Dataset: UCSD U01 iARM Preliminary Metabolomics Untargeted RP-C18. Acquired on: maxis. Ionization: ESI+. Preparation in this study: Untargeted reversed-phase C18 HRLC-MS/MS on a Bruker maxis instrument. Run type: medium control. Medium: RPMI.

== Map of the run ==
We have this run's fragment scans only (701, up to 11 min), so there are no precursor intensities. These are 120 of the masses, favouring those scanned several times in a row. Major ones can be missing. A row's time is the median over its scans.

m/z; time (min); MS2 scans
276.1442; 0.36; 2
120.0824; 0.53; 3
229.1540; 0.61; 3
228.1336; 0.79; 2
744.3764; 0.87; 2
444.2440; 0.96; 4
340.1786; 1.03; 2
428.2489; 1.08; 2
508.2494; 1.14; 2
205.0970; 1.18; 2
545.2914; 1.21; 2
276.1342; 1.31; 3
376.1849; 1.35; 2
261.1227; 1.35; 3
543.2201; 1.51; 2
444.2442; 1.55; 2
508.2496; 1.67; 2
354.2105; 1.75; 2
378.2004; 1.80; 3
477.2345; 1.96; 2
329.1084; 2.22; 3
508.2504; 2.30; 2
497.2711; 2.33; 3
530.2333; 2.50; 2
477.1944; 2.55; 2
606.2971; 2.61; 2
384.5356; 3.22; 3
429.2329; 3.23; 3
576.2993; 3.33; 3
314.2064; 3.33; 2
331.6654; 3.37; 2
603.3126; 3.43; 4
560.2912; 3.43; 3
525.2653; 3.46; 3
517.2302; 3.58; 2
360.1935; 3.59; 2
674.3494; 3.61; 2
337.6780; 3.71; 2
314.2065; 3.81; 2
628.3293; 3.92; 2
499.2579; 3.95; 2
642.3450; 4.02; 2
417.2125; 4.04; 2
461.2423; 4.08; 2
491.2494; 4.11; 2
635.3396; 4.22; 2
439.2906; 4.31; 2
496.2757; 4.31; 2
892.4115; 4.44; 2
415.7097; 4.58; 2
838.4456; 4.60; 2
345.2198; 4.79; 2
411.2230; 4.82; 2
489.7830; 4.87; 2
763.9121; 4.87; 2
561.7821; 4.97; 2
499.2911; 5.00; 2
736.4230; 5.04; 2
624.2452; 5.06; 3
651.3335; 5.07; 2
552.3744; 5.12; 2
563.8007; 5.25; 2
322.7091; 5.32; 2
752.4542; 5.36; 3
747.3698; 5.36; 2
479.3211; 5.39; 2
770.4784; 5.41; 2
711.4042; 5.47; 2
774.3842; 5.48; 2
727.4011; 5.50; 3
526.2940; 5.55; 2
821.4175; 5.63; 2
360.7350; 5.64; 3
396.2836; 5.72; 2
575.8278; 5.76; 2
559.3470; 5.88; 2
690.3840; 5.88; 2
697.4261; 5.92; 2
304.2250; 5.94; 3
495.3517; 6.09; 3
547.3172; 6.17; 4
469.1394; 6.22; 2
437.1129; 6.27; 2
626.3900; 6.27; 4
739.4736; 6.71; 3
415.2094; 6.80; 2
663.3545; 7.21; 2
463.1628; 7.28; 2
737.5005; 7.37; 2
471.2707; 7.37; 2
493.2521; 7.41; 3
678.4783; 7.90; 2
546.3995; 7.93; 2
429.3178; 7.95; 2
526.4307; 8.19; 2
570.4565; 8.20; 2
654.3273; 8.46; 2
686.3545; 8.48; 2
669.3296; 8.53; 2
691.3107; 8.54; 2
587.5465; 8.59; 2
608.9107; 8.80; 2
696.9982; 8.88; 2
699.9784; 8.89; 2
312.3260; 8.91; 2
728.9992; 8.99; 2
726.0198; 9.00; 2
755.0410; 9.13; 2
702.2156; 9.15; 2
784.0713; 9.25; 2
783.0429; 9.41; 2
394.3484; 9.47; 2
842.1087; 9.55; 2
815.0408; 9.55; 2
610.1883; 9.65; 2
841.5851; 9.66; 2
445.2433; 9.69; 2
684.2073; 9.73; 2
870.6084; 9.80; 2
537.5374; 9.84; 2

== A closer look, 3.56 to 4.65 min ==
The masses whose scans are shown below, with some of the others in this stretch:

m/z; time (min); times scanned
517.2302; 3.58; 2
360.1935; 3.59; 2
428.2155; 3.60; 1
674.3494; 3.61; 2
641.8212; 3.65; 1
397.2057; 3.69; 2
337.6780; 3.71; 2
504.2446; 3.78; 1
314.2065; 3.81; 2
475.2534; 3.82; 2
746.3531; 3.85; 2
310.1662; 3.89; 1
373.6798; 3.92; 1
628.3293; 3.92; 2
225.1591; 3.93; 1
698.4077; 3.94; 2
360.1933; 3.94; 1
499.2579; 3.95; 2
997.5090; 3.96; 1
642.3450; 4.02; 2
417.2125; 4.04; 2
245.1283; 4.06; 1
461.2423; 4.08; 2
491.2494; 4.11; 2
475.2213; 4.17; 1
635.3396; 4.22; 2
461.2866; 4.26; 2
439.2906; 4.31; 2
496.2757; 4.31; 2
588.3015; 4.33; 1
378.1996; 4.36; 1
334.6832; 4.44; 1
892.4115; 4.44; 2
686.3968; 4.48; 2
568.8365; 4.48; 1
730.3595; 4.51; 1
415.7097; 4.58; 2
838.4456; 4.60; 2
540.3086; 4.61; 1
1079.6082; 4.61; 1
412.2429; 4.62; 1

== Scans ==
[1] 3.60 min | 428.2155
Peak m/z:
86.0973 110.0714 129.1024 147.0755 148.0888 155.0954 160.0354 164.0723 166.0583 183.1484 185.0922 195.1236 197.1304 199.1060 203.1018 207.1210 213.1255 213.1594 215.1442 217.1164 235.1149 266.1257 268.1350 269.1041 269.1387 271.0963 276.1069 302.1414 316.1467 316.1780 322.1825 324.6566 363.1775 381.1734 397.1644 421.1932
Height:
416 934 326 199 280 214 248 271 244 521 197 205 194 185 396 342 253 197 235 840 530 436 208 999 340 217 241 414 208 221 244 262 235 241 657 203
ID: Low-mass fragments fit 147.0755 C5H11N2O3+, 86.0973 C5H12N+. Often a marker: 86.0973 (leucine or isoleucine immonium); isomers are possible.

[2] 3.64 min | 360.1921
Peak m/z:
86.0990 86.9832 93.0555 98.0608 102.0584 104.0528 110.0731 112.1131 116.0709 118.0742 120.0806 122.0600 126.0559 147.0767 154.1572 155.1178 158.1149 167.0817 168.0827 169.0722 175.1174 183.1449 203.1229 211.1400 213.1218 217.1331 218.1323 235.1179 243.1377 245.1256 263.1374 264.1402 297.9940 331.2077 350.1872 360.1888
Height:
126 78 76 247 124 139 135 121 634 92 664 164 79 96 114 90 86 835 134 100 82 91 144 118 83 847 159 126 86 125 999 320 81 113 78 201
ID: Low-mass fragments fit 116.0709 C5H10NO2+, 112.1131 C7H14N+.

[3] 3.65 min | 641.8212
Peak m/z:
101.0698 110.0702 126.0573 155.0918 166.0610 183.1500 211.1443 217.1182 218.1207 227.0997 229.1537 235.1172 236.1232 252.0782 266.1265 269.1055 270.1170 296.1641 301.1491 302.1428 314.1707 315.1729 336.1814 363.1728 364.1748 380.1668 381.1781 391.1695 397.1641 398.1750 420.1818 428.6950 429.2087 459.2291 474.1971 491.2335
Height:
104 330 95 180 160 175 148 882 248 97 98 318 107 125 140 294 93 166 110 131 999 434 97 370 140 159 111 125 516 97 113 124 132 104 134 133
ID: Low-mass fragments fit 126.0573 C6H8NO2+, 101.0698 C4H9N2O+.

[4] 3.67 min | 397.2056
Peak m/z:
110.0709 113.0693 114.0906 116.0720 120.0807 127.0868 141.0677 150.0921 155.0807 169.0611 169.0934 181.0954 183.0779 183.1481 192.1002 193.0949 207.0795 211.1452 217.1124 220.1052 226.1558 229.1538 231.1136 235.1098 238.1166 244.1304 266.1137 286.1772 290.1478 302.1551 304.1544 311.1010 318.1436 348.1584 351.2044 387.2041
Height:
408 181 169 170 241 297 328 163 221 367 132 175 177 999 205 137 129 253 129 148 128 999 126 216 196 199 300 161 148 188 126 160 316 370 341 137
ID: Ion formula probably C18H29N4O6+. A better scan would help confirm this. Estimated probability 0.61.
Fragment ions: 351.2044 C17H27N4O4+ loss of CH2O2; 348.1584 C17H22N3O5+; 318.1436 C16H20N3O4+; 311.1010 C12H15N4O6+ loss of C6H14; 286.1772 C13H24N3O4+; 266.1137 C12H16N3O4+; 244.1304 C10H18N3O4+; 235.1098 C12H15N2O3+; 231.1136 C13H15N2O2+; 229.1538 C11H21N2O3+; 226.1558 C11H20N3O2+; 211.1452 C11H19N2O2+; 193.0949 C5H13N4O4+; 183.1481 C10H19N2O+; 183.0779 C8H11N2O3+; 169.0611 C7H9N2O3+; 155.0807 C7H11N2O2+; 150.0921 C9H12NO+; 141.0677 C6H9N2O2+; 127.0868 C6H11N2O+; 120.0807 C8H10N+; 116.0720 C5H10NO2+; 114.0906 C6H12NO+; 110.0709 C5H8N3+
Chance of each structure for C18H28N4O6 [M+H]+: CCC(C)C(NC(=O)C1CCCN1C(=O)CNC(=O)C1CCC(=O)N1)C(=O)O (in silico) 7%; CC(C)CC(NC(=O)C1CCCN1C(=O)CNC(=O)C1CCC(=O)N1)C(=O)O (in silico) 3%; something else 90%

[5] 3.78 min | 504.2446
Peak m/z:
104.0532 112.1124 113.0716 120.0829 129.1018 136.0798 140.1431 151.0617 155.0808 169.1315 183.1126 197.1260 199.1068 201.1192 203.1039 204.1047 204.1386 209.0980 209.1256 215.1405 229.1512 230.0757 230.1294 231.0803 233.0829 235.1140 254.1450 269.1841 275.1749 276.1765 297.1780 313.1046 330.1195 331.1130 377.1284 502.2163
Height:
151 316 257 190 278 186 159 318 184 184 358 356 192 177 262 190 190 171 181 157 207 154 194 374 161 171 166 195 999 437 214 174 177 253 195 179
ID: Low-mass fragments fit 140.1431 C9H18N+, 112.1124 C7H14N+.

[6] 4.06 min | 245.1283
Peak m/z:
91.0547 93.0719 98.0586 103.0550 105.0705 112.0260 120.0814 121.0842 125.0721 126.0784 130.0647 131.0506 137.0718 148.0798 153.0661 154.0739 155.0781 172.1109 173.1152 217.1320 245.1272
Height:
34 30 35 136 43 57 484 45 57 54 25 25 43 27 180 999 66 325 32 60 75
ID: Composition C14H17N2O2+; not identified further. Estimated probability 1.00. Class: Carboxylic acids and derivatives.
Fragment ions: 245.1272 C14H17N2O2+ precursor; 217.1320 C13H17N2O+ loss of CO; 172.1109 C12H14N+ loss of C2H3NO2; 153.0661 C7H9N2O2+ loss of C7H8; 137.0718 C7H9N2O+; 125.0721 C6H9N2O+; 120.0814 C8H10N+; 105.0705 C8H9+; 103.0550 C8H7+

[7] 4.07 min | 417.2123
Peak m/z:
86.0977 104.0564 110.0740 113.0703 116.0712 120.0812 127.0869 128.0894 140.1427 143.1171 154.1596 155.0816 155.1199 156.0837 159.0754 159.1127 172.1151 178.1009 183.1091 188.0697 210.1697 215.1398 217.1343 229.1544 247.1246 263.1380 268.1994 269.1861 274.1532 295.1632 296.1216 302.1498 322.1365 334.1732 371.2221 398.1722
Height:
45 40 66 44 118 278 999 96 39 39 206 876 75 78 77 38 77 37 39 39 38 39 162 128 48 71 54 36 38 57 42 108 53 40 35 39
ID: C21H29N4O5+; most likely C21H28N4O5 as [M+H]+. No structure assigned. Estimated probability 0.94. Class: Polypeptides.
Fragment ions: 302.1498 C16H20N3O3+; 295.1632 C15H23N2O4+; 229.1544 C11H21N2O3+; 217.1343 C13H17N2O+; 159.0754 C6H11N2O3+; 155.1199 C8H15N2O+; 155.0816 C7H11N2O2+; 154.1596 C10H20N+; 127.0869 C6H11N2O+; 120.0812 C8H10N+; 116.0712 C5H10NO2+; 113.0703 C5H9N2O+; 86.0977 C5H12N+
Chance of each structure for C21H28N4O5 [M+H]+: NCC(=O)N1CCCC1C(=O)NC(Cc1ccccc1)C(=O)N1CCCC1C(=O)O (in silico) 18%; something else 82%

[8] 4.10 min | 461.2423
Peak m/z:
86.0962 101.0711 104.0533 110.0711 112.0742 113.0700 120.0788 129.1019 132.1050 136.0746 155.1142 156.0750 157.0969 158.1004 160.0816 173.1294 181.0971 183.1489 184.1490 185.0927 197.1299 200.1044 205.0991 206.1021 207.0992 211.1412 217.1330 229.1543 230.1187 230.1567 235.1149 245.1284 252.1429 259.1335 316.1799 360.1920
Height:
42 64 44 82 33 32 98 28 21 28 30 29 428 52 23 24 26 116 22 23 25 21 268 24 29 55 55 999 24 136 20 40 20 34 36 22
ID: C20H37N4O6S+; most likely C20H36N4O6S as [M+H]+. No structure assigned. Estimated probability 0.94.
Fragment ions: 229.1543 C11H21N2O3+; 217.1330 C13H17N2O+; 211.1412 C6H19N4O4+; 183.1489 C10H19N2O+; 157.0969 C7H13N2O2+; 110.0711 C5H8N3+; 104.0533 C4H10NS+; 101.0711 C4H9N2O+; 86.0962 C5H12N+
Chance of each structure for C20H36N4O6S [M+H]+: CCC(C)C(NC(=O)C1CCCN1C(=O)C(CCSC)NC(=O)C(N)C(C)O)C(=O)O (in silico) 13%; CSCCC(NC(=O)C(N)C(C)O)C(=O)N1CCCC1C(=O)NC(CC(C)C)C(=O)O (in silico) 6%; something else 81%

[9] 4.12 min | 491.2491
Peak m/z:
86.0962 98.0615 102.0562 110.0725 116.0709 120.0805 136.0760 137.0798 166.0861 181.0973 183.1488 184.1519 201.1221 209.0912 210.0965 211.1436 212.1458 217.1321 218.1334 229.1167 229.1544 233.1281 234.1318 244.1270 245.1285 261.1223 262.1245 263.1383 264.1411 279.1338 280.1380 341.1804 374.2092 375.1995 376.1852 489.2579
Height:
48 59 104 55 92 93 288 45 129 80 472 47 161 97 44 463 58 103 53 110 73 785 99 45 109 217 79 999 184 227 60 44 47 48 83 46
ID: C24H35N4O7+; most likely C24H34N4O7 as [M+H]+. No structure assigned. Estimated probability 0.94.
Fragment ions: 376.1852 C19H26N3O5+; 374.2092 C20H28N3O4+; 245.1285 C14H17N2O2+; 233.1281 C13H17N2O2+; 229.1544 C11H21N2O3+; 211.1436 C11H19N2O2+; 201.1221 C9H17N2O3+; 183.1488 C10H19N2O+; 181.0973 C9H13N2O2+; 166.0861 C9H12NO2+; 136.0760 C8H10NO+; 120.0805 C8H10N+; 116.0709 C5H10NO2+; 110.0725 C5H8N3+; 102.0562 C4H8NO2+; 98.0615 C5H8NO+; 86.0962 C5H12N+
Chance of each structure for C24H34N4O7 [M+H]+: CCC(C)C(NC(=O)C(N)CC(=O)O)C(=O)N1CCCC1C(=O)NC(Cc1ccccc1)C(=O)O 14%; CC(C)C(NC(=O)C(N)CCC(=O)O)C(=O)N1CCCC1C(=O)NC(Cc1ccccc1)C(=O)O (in silico) 12%; something else 74%

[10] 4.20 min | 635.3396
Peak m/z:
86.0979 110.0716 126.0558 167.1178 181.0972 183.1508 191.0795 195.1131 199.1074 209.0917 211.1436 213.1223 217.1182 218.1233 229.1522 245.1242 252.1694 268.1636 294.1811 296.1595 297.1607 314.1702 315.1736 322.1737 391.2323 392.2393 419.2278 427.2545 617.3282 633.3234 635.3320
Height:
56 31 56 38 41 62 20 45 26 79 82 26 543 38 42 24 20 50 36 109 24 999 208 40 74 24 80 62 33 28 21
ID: C30H47N6O9+; most likely C30H46N6O9 as [M+H]+. No structure assigned. Estimated probability 0.92.
Fragment ions: 211.1436 C11H19N2O2+; 209.0917 C10H13N2O3+; 195.1131 C10H15N2O2+; 183.1508 C10H19N2O+; 181.0972 C9H13N2O2+; 126.0558 C6H8NO2+; 86.0979 C5H12N+
Chance of each structure for C30H46N6O9 [M+H]+: CC(C)CC(NC(=O)C1CCCN1C(=O)C1CCC(=O)N1)C(=O)N1CCCC1C(=O)N1CCCC1C(=O)NC(C(=O)O)C(C)O (in silico) 13%; CCC(C)C(NC(=O)C1CCCN1C(=O)C1CCC(=O)N1)C(=O)N1CCCC1C(=O)N1CCCC1C(=O)NC(C(=O)O)C(C)O (in silico) 3%; something else 84%

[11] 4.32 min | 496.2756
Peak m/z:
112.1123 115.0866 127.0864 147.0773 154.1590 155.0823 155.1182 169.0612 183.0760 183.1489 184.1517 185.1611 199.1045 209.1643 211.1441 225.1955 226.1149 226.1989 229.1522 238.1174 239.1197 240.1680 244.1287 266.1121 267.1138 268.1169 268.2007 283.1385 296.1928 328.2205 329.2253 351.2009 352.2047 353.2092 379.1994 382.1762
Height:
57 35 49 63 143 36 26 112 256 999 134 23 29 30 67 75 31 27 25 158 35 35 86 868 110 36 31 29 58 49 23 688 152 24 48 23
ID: C23H38N5O7+; most likely C23H37N5O7 as [M+H]+. No structure assigned. Estimated probability 0.97. Class: Polypeptides.
Fragment ions: 379.1994 C18H27N4O5+; 296.1928 C10H26N5O5+; 211.1441 C11H19N2O2+; 183.1489 C10H19N2O+; 183.0760 C8H11N2O3+; 169.0612 C7H9N2O3+; 154.1590 C10H20N+; 147.0773 C5H11N2O3+; 127.0864 C6H11N2O+; 112.1123 C7H14N+
Chance of each structure for C23H37N5O7 [M+H]+: CCC(C)C(NC(=O)C1CCCN1C(=O)CNC(=O)C1CCC(=O)N1)C(=O)NC(C(=O)O)C(C)C (in silico) 15%; CC(C)CC(NC(=O)C1CCCN1C(=O)CNC(=O)C1CCC(=O)N1)C(=O)NC(C(=O)O)C(C)C (in silico) 4%; something else 81%

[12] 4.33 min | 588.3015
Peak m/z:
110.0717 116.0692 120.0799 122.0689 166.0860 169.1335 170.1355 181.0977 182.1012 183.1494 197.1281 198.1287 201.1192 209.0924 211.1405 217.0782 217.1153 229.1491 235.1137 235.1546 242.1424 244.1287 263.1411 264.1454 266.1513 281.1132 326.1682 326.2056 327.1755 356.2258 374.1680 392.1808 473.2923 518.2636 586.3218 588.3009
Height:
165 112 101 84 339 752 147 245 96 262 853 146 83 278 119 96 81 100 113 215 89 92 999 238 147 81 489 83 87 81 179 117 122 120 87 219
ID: C29H42N5O8+; most likely C29H41N5O8 as [M+H]+. No structure assigned. A better scan would help confirm this. Estimated probability 0.72.
Fragment ions: 588.3009 C29H42N5O8+ precursor; 518.2636 C25H36N5O7+ loss of C4H6O; 374.1680 C14H24N5O7+; 327.1755 C12H27N2O8+; 326.1682 C10H24N5O7+; 266.1513 C13H20N3O3+; 235.1137 C17H15O+; 211.1405 C6H19N4O4+; 209.0924 C10H13N2O3+; 197.1281 C10H17N2O2+; 183.1494 C10H19N2O+; 181.0977 C9H13N2O2+; 169.1335 C9H17N2O+; 166.0860 C9H12NO2+; 120.0799 C8H10N+; 110.0717 C5H8N3+

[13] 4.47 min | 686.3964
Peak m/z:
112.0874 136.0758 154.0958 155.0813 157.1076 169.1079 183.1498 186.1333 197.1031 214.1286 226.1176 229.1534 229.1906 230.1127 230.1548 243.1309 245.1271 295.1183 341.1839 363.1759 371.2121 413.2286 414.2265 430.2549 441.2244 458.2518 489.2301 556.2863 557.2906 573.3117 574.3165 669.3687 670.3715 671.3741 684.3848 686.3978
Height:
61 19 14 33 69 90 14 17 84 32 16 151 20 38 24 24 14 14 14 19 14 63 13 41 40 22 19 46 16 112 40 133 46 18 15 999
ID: Tentatively CCC(C)C(NC(=O)C1CCCN1C(=O)C(Cc1ccccc1)NC(=O)C1CCCN1C(=O)CNC(=O)C(N)CCCNC(=N)N)C(=O)O or a related isomer (C33H51N9O7, [M+H]+). Estimated probability 0.63. Class: Polypeptides.
Fragment ions: 686.3978 C33H52N9O7+ precursor; 669.3687 C33H49N8O7+ loss of NH3; 556.2863 C27H38N7O6+; 183.1498 C10H19N2O+; 169.1079 C7H13N4O+; 155.0813 C7H11N2O2+; 136.0758 C8H10NO+; 112.0874 C5H10N3+

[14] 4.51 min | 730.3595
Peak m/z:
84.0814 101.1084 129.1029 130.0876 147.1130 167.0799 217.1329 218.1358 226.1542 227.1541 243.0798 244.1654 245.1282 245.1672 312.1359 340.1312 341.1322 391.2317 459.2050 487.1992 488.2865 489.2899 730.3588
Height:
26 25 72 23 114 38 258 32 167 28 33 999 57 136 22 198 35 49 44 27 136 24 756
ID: Comes out with scan 13, and together they fit one molecule, C33H51N9O7, as [M+H]+ there and [M+2Na-H]+ here. From this scan alone: C35H52N7O8S+; most likely C35H51N7O8S as [M+H]+. No structure assigned. Estimated probability 0.96.
Fragment ions: 730.3588 C35H52N7O8S+ precursor; 244.1654 C11H22N3O3+; 147.1130 C6H15N2O2+; 129.1029 C6H13N2O+
Chance of each structure for C35H51N7O8S [M+H]+: CSCCC(NC(=O)C1CCC(=O)N1)C(=O)N1CCCC1C(=O)NC(Cc1ccccc1)C(=O)N1CCCC1C(=O)NC(CCCCN)C(=O)O (in silico) 23%; something else 77%

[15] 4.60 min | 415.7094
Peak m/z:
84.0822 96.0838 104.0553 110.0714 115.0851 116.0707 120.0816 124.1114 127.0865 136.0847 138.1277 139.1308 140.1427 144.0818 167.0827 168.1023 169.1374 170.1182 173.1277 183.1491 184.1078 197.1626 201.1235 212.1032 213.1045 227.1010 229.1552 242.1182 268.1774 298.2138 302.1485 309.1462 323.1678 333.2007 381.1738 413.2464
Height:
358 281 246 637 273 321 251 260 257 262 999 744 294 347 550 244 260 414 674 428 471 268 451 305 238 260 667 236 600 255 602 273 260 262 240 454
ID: Low-mass fragments fit 144.0818 C10H10N+, 140.1427 C9H18N+, 116.0707 C5H10NO2+, 84.0822 C5H10N+. Often a marker: 84.0822 (lysine or pipecolate immonium); isomers are possible.

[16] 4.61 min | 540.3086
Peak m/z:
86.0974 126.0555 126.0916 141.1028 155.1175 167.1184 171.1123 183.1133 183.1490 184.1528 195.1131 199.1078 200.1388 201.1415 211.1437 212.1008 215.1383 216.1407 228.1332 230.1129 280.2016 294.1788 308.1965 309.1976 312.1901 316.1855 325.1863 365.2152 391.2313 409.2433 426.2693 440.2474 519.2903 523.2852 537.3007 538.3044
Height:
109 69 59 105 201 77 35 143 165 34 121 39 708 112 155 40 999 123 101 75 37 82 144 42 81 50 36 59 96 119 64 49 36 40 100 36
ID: Low-mass fragments fit 86.0974 C5H12N+. Formula candidates: C27H46N3O6S+ 0.16; C30H42N3O6+ 0.11.

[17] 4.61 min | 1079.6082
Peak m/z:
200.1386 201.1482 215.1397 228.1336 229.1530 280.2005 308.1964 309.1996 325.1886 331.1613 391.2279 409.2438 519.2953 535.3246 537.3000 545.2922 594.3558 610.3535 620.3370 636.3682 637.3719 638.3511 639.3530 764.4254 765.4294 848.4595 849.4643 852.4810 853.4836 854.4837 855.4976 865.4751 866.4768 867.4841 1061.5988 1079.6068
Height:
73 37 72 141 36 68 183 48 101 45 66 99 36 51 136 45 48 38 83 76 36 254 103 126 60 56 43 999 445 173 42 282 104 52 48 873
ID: Tentatively CCC(C)C(NC(=O)C(N)CC(N)=O)C(=O)N1CCCC1C(=O)N1CCCC1C(=O)NC(CC(C)C)C(=O)NC(C(=O)NC(CCC(N)=O)C(=O)NC(C(=O)N1CCCC1C(=O)NC(C(=O)O)C(C)C)C(C)O)C(C)O or a related isomer (C49H82N12O15, [M+H]+). Estimated probability 0.51.
Fragment ions: 1079.6068 C49H83N12O15+ precursor; 1061.5988 C49H81N12O14+ loss of H2O; 215.1397 C10H19N2O3+
Chance of each structure for C49H82N12O15 [M+H]+: CCC(C)C(NC(=O)C(N)CC(N)=O)C(=O)N1CCCC1C(=O)N1CCCC1C(=O)NC(CC(C)C)C(=O)NC(C(=O)NC(CCC(N)=O)C(=O)NC(C(=O)N1CCCC1C(=O)NC(C(=O)O)C(C)C)C(C)O)C(C)O 34%; CC(C)CC(NC(=O)C1CCCN1C(=O)C1CCCN1C(=O)C(CC(C)C)NC(=O)C(N)CC(N)=O)C(=O)NC(C(=O)NC(CCC(N)=O)C(=O)NC(C(=O)N1CCCC1C(=O)NC(C(=O)O)C(C)C)C(C)O)C(C)O (in silico) 3%; something else 63%

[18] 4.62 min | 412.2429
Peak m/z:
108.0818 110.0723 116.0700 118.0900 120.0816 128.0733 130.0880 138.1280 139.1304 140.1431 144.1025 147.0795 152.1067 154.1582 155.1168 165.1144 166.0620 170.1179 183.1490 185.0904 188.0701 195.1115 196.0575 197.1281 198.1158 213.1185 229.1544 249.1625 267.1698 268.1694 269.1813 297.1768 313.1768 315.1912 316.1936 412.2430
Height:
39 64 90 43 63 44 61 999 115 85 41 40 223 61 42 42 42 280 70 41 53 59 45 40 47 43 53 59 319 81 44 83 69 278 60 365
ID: Low-mass fragments fit 154.1582 C10H20N+, 140.1431 C9H18N+, 116.0700 C5H10NO2+. Formula candidates: C20H34N3O6+ 0.09.

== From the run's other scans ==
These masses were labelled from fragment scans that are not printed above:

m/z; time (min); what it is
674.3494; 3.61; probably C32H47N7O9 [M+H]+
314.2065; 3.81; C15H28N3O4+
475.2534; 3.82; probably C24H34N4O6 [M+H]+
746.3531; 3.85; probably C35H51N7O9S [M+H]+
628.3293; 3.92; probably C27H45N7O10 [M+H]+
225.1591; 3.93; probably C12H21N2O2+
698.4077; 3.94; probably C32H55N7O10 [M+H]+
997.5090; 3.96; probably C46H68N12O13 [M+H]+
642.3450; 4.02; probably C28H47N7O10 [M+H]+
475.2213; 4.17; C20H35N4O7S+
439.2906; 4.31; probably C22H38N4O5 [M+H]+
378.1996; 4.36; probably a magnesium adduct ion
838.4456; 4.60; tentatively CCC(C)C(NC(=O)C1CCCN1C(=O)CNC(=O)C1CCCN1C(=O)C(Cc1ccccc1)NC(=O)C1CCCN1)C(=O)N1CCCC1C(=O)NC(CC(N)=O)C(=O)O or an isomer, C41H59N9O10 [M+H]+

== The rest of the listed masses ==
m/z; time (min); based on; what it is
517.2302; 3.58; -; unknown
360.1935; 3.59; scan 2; unknown
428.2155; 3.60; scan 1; unknown
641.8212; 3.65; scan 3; unknown
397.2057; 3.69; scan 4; tentatively C18H29N4O6+
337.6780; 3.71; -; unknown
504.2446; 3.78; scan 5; unknown
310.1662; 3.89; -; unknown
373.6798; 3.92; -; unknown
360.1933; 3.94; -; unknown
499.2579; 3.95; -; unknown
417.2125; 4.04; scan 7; probably C21H28N4O5 [M+H]+
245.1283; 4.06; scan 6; C14H17N2O2+
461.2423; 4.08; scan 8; probably C20H36N4O6S [M+H]+
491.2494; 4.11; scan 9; probably C24H34N4O7 [M+H]+
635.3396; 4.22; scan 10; probably C30H46N6O9 [M+H]+
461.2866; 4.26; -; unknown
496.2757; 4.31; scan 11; probably C23H37N5O7 [M+H]+
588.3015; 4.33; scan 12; probably C29H41N5O8 [M+H]+
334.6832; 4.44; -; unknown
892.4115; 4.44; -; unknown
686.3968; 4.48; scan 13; tentatively CCC(C)C(NC(=O)C1CCCN1C(=O)C(Cc1ccccc1)NC(=O)C1CCCN1C(=O)CNC(=O)C(N)CCCNC(=N)N)C(=O)O or an isomer, C33H51N9O7 [M+H]+
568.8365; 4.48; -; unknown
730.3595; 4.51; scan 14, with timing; probably C35H51N7O8S [M+H]+, though it may just be [M+2Na-H]+ of the molecule that gives 686.3968 (C33H51N9O7)
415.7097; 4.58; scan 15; unknown
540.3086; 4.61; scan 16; unknown
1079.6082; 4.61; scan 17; tentatively CCC(C)C(NC(=O)C(N)CC(N)=O)C(=O)N1CCCC1C(=O)N1CCCC1C(=O)NC(CC(C)C)C(=O)NC(C(=O)NC(CCC(N)=O)C(=O)NC(C(=O)N1CCCC1C(=O)NC(C(=O)O)C(C)C)C(C)O)C(C)O or an isomer, C49H82N12O15 [M+H]+
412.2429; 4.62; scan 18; unknown